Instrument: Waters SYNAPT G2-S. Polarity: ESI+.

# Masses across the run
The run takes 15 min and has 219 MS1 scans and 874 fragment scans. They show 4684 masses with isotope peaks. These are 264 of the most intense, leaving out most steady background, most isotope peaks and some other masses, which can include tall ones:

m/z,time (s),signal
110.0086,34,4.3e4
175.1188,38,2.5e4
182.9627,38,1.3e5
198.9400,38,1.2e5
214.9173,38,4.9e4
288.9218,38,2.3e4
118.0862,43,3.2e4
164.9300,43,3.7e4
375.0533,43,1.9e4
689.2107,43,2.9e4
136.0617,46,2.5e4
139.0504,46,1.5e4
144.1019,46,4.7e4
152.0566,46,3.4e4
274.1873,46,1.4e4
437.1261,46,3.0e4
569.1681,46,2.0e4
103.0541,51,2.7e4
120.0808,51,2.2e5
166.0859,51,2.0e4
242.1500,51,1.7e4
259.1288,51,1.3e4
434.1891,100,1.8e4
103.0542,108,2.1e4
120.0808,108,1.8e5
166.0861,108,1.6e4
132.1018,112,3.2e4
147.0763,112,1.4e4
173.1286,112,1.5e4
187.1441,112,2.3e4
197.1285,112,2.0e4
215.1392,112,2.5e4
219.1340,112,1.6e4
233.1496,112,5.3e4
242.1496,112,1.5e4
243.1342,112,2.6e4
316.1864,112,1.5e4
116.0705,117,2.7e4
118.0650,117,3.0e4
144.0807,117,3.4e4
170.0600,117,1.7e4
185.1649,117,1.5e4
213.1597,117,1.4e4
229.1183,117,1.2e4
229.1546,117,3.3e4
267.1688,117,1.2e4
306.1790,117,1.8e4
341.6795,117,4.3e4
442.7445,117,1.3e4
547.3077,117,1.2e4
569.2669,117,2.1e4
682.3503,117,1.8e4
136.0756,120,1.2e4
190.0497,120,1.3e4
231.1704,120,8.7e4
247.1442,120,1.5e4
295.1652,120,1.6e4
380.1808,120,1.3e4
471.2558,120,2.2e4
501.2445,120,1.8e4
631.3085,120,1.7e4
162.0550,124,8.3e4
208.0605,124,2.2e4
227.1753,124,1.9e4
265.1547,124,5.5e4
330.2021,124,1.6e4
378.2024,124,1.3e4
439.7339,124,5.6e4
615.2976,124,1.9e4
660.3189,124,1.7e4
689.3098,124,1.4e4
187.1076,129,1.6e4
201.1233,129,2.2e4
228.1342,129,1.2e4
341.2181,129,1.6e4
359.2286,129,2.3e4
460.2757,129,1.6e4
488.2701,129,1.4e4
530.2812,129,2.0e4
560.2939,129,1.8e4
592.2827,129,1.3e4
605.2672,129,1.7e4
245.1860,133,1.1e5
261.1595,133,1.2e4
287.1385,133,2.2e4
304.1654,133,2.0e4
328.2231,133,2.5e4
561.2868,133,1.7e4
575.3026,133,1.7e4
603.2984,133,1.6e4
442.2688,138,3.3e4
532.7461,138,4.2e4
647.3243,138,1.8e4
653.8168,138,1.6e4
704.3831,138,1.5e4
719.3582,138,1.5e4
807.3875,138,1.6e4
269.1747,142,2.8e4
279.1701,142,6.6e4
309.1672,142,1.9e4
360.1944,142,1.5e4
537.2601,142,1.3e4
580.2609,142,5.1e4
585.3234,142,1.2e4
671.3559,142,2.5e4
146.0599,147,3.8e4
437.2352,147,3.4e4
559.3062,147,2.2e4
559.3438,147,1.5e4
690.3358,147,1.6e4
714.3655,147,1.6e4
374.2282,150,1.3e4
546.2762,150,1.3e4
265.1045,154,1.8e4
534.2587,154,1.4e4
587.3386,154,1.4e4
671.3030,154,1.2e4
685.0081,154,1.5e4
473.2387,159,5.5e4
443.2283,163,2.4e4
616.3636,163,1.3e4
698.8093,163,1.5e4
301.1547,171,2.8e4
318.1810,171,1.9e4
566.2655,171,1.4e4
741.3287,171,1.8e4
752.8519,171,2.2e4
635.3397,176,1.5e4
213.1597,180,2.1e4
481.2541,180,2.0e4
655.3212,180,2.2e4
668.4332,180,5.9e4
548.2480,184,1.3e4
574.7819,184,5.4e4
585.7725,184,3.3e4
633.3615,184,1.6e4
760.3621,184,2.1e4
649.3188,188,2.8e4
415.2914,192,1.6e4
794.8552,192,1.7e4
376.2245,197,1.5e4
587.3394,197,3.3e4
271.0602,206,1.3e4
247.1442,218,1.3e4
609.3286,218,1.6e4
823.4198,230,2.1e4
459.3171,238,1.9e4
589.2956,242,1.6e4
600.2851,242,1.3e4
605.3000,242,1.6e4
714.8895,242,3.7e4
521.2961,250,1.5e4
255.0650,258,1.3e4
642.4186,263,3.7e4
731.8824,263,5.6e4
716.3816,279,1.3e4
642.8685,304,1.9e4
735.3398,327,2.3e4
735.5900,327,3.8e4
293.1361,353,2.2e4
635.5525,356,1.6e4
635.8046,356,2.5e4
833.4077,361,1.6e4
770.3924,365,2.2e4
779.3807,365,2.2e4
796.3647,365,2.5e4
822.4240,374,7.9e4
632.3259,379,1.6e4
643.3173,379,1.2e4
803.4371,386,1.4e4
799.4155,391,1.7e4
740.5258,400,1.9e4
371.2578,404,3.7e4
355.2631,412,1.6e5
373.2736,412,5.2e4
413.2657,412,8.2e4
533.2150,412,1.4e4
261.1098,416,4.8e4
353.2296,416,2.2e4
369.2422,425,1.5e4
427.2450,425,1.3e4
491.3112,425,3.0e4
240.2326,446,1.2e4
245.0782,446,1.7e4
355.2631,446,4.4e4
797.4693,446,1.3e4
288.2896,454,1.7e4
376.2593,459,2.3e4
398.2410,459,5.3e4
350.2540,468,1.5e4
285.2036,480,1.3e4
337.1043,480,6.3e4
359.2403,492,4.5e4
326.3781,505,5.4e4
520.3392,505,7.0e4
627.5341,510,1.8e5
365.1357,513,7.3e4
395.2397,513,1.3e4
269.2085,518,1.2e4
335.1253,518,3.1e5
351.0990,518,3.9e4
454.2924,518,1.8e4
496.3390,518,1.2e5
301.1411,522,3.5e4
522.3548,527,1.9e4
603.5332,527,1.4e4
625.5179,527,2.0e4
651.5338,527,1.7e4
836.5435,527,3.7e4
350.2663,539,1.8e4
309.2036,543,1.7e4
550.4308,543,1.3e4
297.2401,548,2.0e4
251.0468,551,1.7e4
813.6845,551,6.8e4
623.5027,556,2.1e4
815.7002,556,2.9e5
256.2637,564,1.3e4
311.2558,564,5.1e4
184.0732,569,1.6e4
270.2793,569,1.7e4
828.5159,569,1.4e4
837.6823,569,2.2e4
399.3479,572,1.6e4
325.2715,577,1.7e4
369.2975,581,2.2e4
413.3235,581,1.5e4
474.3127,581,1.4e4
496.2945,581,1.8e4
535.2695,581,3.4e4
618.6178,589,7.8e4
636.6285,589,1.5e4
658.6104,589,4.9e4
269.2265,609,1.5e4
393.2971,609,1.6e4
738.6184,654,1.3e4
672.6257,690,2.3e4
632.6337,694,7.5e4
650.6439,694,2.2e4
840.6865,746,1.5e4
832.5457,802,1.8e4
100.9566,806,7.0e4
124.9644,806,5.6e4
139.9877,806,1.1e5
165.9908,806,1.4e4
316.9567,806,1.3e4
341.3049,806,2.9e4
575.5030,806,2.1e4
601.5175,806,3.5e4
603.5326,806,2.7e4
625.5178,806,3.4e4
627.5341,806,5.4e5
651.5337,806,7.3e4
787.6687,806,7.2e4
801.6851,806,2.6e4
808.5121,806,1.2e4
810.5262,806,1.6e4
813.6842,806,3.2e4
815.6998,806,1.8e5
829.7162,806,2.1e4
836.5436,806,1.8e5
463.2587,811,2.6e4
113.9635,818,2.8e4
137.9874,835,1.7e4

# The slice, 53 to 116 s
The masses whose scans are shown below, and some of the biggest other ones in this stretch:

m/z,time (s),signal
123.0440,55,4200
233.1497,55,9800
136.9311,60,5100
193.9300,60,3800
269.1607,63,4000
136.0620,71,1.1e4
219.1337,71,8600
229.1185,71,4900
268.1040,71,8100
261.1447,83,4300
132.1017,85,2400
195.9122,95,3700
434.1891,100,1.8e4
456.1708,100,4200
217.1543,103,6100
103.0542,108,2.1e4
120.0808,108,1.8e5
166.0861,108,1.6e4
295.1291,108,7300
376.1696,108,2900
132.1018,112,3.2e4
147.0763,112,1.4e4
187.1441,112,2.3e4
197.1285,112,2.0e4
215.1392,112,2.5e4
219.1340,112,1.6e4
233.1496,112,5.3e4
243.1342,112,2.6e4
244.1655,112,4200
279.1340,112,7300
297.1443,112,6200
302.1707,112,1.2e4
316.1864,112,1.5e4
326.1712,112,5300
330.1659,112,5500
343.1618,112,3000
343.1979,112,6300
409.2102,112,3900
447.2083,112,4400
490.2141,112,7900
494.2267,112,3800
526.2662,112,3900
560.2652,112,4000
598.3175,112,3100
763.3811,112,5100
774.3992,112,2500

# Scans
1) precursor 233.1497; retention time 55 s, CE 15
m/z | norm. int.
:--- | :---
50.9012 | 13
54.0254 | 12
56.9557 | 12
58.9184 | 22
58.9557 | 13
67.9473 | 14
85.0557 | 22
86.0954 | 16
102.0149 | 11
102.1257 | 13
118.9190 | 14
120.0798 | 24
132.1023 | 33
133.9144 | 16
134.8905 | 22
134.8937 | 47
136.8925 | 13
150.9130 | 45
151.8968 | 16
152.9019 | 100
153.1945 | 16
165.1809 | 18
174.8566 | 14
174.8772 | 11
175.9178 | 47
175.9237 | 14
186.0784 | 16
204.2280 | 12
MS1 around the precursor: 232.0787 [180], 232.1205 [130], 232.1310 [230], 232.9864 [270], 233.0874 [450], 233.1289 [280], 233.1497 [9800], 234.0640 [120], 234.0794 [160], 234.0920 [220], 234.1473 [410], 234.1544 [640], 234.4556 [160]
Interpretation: Ion formula probably C10H21N2O4+. This spectrum alone may not be enough to confirm it. Some main peaks are unassigned, so the spectrum may be mixed.

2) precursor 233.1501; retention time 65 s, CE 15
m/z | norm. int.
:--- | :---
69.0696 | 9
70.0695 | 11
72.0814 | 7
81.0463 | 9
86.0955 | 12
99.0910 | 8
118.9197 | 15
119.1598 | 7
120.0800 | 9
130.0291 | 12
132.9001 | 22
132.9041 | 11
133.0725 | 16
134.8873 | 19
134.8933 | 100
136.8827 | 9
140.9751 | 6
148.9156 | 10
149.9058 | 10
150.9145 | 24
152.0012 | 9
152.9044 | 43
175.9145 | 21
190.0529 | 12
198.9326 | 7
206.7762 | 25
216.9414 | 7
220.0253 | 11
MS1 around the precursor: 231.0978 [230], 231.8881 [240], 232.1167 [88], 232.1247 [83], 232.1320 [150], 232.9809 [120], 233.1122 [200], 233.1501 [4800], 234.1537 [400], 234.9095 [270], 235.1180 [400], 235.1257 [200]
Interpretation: Unassigned.

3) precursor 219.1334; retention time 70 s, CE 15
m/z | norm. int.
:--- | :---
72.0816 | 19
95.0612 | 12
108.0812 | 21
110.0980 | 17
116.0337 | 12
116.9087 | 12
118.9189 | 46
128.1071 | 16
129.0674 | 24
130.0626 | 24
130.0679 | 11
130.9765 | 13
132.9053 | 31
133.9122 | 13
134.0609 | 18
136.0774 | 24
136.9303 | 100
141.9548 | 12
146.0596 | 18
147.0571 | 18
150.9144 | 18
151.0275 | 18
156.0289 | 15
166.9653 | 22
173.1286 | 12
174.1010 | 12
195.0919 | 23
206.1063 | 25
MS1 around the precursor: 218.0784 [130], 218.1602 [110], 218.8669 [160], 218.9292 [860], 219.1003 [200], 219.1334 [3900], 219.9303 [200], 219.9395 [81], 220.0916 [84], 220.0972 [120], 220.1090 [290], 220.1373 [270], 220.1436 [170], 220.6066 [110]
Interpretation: Mass differences fit CH2O2 to 173.1286.

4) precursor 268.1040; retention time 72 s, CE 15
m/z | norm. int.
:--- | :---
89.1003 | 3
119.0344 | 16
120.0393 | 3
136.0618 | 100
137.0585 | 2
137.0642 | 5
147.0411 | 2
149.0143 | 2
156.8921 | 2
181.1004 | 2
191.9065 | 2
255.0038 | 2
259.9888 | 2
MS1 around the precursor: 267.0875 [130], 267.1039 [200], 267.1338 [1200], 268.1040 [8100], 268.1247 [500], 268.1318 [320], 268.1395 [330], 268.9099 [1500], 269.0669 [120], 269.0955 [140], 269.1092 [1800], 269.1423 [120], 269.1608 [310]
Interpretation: Likely Adenosine, Nc1ncnc2c1ncn2C1OC(CO)C(O)C1O (C10H13N5O4, [M+H]+). (p = 0.72).
Peak assignments: 136.0618: C5H6N5+ protonated adenine
Chance of each structure for C10H13N5O4 [M+H]+: Adenosine, Nc1ncnc2c1ncn2C1OC(CO)C(O)C1O: 0.72; none of these: 0.28

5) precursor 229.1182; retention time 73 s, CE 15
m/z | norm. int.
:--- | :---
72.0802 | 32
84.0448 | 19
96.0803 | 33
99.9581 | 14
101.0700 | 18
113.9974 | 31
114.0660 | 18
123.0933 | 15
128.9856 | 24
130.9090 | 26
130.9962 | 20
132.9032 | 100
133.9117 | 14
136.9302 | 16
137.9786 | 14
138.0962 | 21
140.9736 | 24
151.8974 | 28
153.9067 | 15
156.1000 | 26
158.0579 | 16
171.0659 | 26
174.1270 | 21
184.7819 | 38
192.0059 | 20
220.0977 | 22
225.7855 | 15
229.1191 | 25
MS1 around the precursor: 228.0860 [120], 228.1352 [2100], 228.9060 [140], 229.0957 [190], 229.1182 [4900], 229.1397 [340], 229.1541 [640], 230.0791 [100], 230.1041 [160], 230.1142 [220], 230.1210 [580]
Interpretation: Ion formula probably C10H17N2O4+. This spectrum alone may not be enough to confirm it. Some main peaks are unassigned, so the spectrum may be mixed.

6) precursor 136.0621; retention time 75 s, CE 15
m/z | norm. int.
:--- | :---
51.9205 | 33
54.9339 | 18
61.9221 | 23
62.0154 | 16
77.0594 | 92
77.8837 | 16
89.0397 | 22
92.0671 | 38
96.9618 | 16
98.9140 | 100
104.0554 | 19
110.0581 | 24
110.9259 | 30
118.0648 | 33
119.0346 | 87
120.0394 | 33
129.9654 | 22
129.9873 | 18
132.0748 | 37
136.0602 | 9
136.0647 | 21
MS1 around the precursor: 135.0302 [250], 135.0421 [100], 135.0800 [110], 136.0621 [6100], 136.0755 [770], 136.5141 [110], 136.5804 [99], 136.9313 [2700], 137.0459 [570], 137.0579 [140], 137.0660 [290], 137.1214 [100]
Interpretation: Appears at about the same time as scan 4, which has this ion among its fragments, so it may be a piece formed before the scan. Going by this scan only: Ion formula C5H6N5+; adduct and structure open. Possibly formed in the source. Some main peaks are unassigned, so the spectrum may be mixed.

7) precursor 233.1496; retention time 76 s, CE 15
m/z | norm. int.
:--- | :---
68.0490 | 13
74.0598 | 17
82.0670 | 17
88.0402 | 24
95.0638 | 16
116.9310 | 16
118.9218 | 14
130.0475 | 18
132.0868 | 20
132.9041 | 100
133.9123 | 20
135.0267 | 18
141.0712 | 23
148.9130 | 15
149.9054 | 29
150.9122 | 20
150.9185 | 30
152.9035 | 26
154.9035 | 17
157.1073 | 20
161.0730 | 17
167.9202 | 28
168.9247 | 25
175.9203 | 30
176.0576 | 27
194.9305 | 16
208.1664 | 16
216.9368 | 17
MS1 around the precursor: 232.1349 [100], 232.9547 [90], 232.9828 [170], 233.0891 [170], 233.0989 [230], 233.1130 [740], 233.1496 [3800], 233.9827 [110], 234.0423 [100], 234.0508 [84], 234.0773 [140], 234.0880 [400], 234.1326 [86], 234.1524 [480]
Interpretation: No annotation.

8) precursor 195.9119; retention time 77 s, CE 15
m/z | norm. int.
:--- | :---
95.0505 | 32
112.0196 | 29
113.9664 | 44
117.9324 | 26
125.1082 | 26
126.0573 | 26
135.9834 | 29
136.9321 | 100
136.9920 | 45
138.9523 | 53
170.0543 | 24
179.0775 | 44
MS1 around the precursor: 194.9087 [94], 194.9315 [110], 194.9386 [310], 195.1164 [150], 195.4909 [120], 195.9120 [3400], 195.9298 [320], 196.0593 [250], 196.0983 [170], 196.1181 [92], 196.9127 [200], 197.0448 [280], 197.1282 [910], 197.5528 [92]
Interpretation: No annotation.

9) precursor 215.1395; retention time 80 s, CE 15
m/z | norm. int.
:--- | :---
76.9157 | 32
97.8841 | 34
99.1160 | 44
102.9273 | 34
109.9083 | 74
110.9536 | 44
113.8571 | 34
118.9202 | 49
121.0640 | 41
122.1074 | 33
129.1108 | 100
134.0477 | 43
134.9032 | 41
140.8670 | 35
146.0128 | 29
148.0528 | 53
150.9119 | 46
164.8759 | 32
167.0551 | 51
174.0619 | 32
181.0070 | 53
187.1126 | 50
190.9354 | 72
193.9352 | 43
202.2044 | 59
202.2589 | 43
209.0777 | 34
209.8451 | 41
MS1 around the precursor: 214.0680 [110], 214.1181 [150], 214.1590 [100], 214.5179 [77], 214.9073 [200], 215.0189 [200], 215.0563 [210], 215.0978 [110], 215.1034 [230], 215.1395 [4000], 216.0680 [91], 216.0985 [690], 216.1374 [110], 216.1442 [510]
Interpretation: No annotation.

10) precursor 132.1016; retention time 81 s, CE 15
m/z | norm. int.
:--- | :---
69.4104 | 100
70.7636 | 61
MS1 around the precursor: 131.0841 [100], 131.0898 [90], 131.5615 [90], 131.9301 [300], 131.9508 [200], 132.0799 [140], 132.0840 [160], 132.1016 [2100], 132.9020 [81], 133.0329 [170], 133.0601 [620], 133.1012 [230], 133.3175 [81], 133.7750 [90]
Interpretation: Ion formula C6H14NO2+; adduct and structure open. This scan alone may not settle the call. Some main peaks are unassigned, so the spectrum may be mixed. The spectrum may be mixed.

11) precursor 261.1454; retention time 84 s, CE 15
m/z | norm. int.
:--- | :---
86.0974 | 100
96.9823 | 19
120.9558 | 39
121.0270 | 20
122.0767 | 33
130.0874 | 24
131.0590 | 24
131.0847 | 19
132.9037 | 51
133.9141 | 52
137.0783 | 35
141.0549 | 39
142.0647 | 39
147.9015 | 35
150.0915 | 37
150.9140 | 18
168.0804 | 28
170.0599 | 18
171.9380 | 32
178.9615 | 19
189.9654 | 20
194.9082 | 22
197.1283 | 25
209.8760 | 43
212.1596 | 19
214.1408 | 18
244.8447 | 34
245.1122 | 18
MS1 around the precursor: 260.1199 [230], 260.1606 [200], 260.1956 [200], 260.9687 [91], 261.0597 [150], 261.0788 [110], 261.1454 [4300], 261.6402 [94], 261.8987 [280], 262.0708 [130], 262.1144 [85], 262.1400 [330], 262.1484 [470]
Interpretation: Mass differences fit CH2O2 + H2O to 197.1283.

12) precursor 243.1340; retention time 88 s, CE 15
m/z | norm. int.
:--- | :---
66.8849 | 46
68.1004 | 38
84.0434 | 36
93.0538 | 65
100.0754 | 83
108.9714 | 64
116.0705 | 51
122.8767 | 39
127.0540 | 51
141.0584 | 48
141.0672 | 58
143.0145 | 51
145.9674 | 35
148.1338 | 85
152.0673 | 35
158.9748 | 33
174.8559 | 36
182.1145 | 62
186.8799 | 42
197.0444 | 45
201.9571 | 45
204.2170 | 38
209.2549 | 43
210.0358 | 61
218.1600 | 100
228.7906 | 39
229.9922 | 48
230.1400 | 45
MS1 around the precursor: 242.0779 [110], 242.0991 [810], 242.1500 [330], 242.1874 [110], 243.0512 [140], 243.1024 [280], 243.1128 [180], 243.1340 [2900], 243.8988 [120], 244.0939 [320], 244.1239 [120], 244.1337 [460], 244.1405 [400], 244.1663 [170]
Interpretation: Not annotated.

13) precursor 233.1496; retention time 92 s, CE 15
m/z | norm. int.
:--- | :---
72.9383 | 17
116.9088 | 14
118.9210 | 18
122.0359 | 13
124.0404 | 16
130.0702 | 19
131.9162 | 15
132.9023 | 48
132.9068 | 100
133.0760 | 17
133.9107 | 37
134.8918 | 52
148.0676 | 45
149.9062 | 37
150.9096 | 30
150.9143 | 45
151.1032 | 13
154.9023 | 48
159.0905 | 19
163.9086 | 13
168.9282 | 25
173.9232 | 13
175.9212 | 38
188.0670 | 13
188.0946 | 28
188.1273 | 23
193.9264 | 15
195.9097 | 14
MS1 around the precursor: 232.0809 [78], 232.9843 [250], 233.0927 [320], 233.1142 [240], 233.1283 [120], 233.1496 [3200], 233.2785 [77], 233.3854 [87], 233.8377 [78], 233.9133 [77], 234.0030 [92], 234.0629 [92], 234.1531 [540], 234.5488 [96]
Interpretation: Mass differences fit CH3NO to 188.1273.

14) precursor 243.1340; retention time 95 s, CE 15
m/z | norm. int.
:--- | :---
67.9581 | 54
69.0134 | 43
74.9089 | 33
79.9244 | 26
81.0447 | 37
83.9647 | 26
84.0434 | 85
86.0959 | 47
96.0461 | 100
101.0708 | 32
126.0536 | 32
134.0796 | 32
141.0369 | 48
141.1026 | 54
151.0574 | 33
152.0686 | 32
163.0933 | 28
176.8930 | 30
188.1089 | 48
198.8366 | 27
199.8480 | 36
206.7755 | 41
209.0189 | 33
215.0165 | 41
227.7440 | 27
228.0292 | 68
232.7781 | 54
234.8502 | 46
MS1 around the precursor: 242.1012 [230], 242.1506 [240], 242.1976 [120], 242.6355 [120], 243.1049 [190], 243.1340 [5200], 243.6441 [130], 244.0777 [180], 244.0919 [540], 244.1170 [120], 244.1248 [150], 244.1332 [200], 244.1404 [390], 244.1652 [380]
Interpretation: Not annotated.

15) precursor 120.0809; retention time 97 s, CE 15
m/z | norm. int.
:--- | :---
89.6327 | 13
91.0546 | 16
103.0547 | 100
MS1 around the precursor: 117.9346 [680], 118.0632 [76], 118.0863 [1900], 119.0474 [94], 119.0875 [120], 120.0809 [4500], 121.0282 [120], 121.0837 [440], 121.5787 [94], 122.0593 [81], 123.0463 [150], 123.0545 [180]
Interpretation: Ion formula probably C8H10N+. (p = 0.90).
Peak assignments: 91.0546: C7H7+ loss of CH3N; 103.0547: C8H7+ loss of NH3

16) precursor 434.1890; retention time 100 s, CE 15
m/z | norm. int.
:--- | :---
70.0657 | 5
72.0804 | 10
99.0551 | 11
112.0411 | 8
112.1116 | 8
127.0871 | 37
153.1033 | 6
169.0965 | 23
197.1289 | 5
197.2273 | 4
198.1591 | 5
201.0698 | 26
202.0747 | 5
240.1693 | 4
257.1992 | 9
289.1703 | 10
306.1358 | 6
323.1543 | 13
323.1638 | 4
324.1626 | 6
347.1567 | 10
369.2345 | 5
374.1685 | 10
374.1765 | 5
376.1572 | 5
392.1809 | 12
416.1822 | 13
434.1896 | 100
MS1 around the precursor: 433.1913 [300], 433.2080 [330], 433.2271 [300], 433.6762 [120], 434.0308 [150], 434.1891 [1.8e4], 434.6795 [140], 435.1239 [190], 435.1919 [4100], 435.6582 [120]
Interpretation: Candidate ion formulas, none certain: C25H28N3O2S+, score 0.20. Mass differences fit C2H2O to 392.1809, C2H4O2 to 374.1685.

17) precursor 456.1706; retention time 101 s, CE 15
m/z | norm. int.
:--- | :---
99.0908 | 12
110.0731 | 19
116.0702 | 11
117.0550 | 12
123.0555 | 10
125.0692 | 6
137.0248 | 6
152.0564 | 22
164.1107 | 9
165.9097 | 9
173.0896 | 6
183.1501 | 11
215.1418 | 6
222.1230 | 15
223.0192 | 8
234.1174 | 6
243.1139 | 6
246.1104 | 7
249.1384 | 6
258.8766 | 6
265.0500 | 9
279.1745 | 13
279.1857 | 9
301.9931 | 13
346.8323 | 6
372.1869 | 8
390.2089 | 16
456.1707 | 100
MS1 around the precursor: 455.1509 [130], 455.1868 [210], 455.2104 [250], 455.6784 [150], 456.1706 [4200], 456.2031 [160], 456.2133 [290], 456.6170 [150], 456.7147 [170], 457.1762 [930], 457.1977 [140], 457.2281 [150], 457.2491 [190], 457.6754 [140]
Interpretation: Not annotated.

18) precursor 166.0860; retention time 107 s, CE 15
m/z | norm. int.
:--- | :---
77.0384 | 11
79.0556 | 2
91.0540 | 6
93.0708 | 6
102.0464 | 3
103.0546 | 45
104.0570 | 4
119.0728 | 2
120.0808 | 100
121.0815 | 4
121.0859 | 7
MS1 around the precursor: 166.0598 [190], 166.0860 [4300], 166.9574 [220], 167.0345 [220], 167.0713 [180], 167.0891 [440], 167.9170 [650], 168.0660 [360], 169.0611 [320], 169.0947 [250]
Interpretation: Phenylalanine, C9H11NO2, [M+H]+, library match (level 2). SMILES NC(Cc1ccccc1)C(=O)O. (Organic acids and derivatives / Carboxylic acids and derivatives).
Peak assignments: 77.0384: C6H5+ phenyl; 79.0556: C6H7+ from *c1ccccc1; 91.0540: C7H7+ benzyl/tropylium; 93.0708: C7H9+ from *Cc1ccccc1; 103.0546: C8H7+ loss of CH5NO2; 120.0808: C8H10N+ phenylalanine immonium

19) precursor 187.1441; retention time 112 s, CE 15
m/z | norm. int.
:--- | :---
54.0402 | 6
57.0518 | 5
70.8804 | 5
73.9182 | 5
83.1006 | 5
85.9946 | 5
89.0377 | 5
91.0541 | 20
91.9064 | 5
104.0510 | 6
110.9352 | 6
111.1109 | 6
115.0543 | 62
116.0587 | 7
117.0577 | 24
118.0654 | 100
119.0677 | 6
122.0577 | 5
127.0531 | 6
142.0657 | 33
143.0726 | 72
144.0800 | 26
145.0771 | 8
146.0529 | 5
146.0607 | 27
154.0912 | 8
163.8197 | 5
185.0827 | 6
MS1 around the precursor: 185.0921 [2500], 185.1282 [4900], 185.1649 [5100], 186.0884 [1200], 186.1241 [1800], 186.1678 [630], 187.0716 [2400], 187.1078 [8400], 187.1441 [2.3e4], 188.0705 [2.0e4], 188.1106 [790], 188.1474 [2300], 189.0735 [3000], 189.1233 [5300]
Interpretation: Likely formula C9H18N2O2 ([M+H]+, ion C9H19N2O2+). Some main peaks are unassigned, so the spectrum may be mixed.

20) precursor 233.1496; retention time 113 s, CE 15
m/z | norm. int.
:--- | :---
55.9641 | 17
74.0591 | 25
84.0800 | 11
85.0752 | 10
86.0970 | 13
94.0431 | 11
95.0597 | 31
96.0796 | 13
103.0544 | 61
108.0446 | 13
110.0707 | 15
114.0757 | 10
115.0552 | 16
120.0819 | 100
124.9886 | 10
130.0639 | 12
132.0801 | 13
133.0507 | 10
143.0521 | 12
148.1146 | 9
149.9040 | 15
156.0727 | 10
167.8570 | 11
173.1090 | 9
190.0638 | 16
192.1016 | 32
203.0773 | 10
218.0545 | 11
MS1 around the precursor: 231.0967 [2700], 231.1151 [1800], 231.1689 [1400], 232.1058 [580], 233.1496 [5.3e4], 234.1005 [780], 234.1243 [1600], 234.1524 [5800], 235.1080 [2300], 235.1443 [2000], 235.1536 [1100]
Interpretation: Ion formula probably C10H21N2O4+. This spectrum alone may not be enough to confirm it. (p = 0.67).
Peak assignments: 74.0591: C3H8NO+; 84.0800: C5H10N+; 85.0752: C4H9N2+; 86.0970: C5H12N+; 95.0597: C5H7N2+; 96.0796: C6H10N+; 103.0544: C8H7+; 108.0446: C6H6NO+; 115.0552: C9H7+; 120.0819: C8H10N+; 130.0639: C9H8N+; 132.0801: C9H10N+; 133.0507: C5H9O4+

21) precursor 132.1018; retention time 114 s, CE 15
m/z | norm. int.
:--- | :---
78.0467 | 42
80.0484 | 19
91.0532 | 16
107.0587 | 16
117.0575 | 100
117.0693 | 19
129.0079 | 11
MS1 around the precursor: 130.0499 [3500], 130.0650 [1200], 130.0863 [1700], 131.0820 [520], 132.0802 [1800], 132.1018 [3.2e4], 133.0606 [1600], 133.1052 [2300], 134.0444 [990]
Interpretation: Ion formula probably C6H14NO2+. Some main peaks are unassigned, so the spectrum may be mixed.

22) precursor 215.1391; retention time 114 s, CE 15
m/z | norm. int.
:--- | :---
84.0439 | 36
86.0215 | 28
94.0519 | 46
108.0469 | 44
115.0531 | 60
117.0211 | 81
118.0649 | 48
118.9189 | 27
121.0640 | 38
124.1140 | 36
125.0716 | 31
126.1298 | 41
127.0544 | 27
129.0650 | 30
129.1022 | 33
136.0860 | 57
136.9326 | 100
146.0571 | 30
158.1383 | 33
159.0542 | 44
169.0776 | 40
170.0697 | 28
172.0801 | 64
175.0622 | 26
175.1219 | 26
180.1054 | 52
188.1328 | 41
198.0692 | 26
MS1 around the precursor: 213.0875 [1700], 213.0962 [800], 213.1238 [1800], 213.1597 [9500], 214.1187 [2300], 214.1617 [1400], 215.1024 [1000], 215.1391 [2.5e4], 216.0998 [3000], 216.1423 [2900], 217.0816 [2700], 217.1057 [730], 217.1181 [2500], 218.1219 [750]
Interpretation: No annotation.

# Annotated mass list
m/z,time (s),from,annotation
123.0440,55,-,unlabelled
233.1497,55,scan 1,tentatively C10H21N2O4+ (the spectrum may be mixed)
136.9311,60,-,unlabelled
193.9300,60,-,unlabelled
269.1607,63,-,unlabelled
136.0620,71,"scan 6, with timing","C5H6N5+, probably an in-source fragment of the molecule that gives 268.1040 (likely Adenosine)"
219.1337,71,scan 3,unlabelled
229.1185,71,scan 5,tentatively C10H17N2O4+ (the spectrum may be mixed)
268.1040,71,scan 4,"likely Adenosine, C10H13N5O4 [M+H]+"
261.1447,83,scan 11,unlabelled
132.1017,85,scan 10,probably C6H14NO2+ (the spectrum may be mixed)
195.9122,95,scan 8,unlabelled
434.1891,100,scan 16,unlabelled
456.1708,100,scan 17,unlabelled
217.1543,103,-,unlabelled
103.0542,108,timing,probably an in-source fragment of the molecule that gives 120.0808 (tentatively C8H10N+)
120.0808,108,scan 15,tentatively C8H10N+
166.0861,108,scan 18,"putatively Phenylalanine, C9H11NO2 [M+H]+"
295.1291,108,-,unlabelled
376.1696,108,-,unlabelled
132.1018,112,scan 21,tentatively C6H14NO2+ (the spectrum may be mixed)
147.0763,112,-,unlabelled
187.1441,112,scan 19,probably C9H18N2O2 [M+H]+ (the spectrum may be mixed)
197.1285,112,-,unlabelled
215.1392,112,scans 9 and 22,unlabelled
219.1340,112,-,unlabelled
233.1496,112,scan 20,tentatively C10H21N2O4+
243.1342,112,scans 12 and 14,unlabelled
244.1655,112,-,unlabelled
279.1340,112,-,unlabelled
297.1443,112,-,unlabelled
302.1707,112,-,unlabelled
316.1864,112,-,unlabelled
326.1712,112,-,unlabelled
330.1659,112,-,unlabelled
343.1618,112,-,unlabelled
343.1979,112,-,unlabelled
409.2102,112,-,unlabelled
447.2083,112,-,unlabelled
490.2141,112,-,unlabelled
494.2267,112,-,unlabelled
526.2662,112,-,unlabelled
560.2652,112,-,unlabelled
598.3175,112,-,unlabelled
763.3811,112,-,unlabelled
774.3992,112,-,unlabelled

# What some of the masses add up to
- At 71 s, 2 masses probably come from one molecule, likely Adenosine (C10H13N5O4): 268.1040 [M+H]+ and 136.0620 fragment.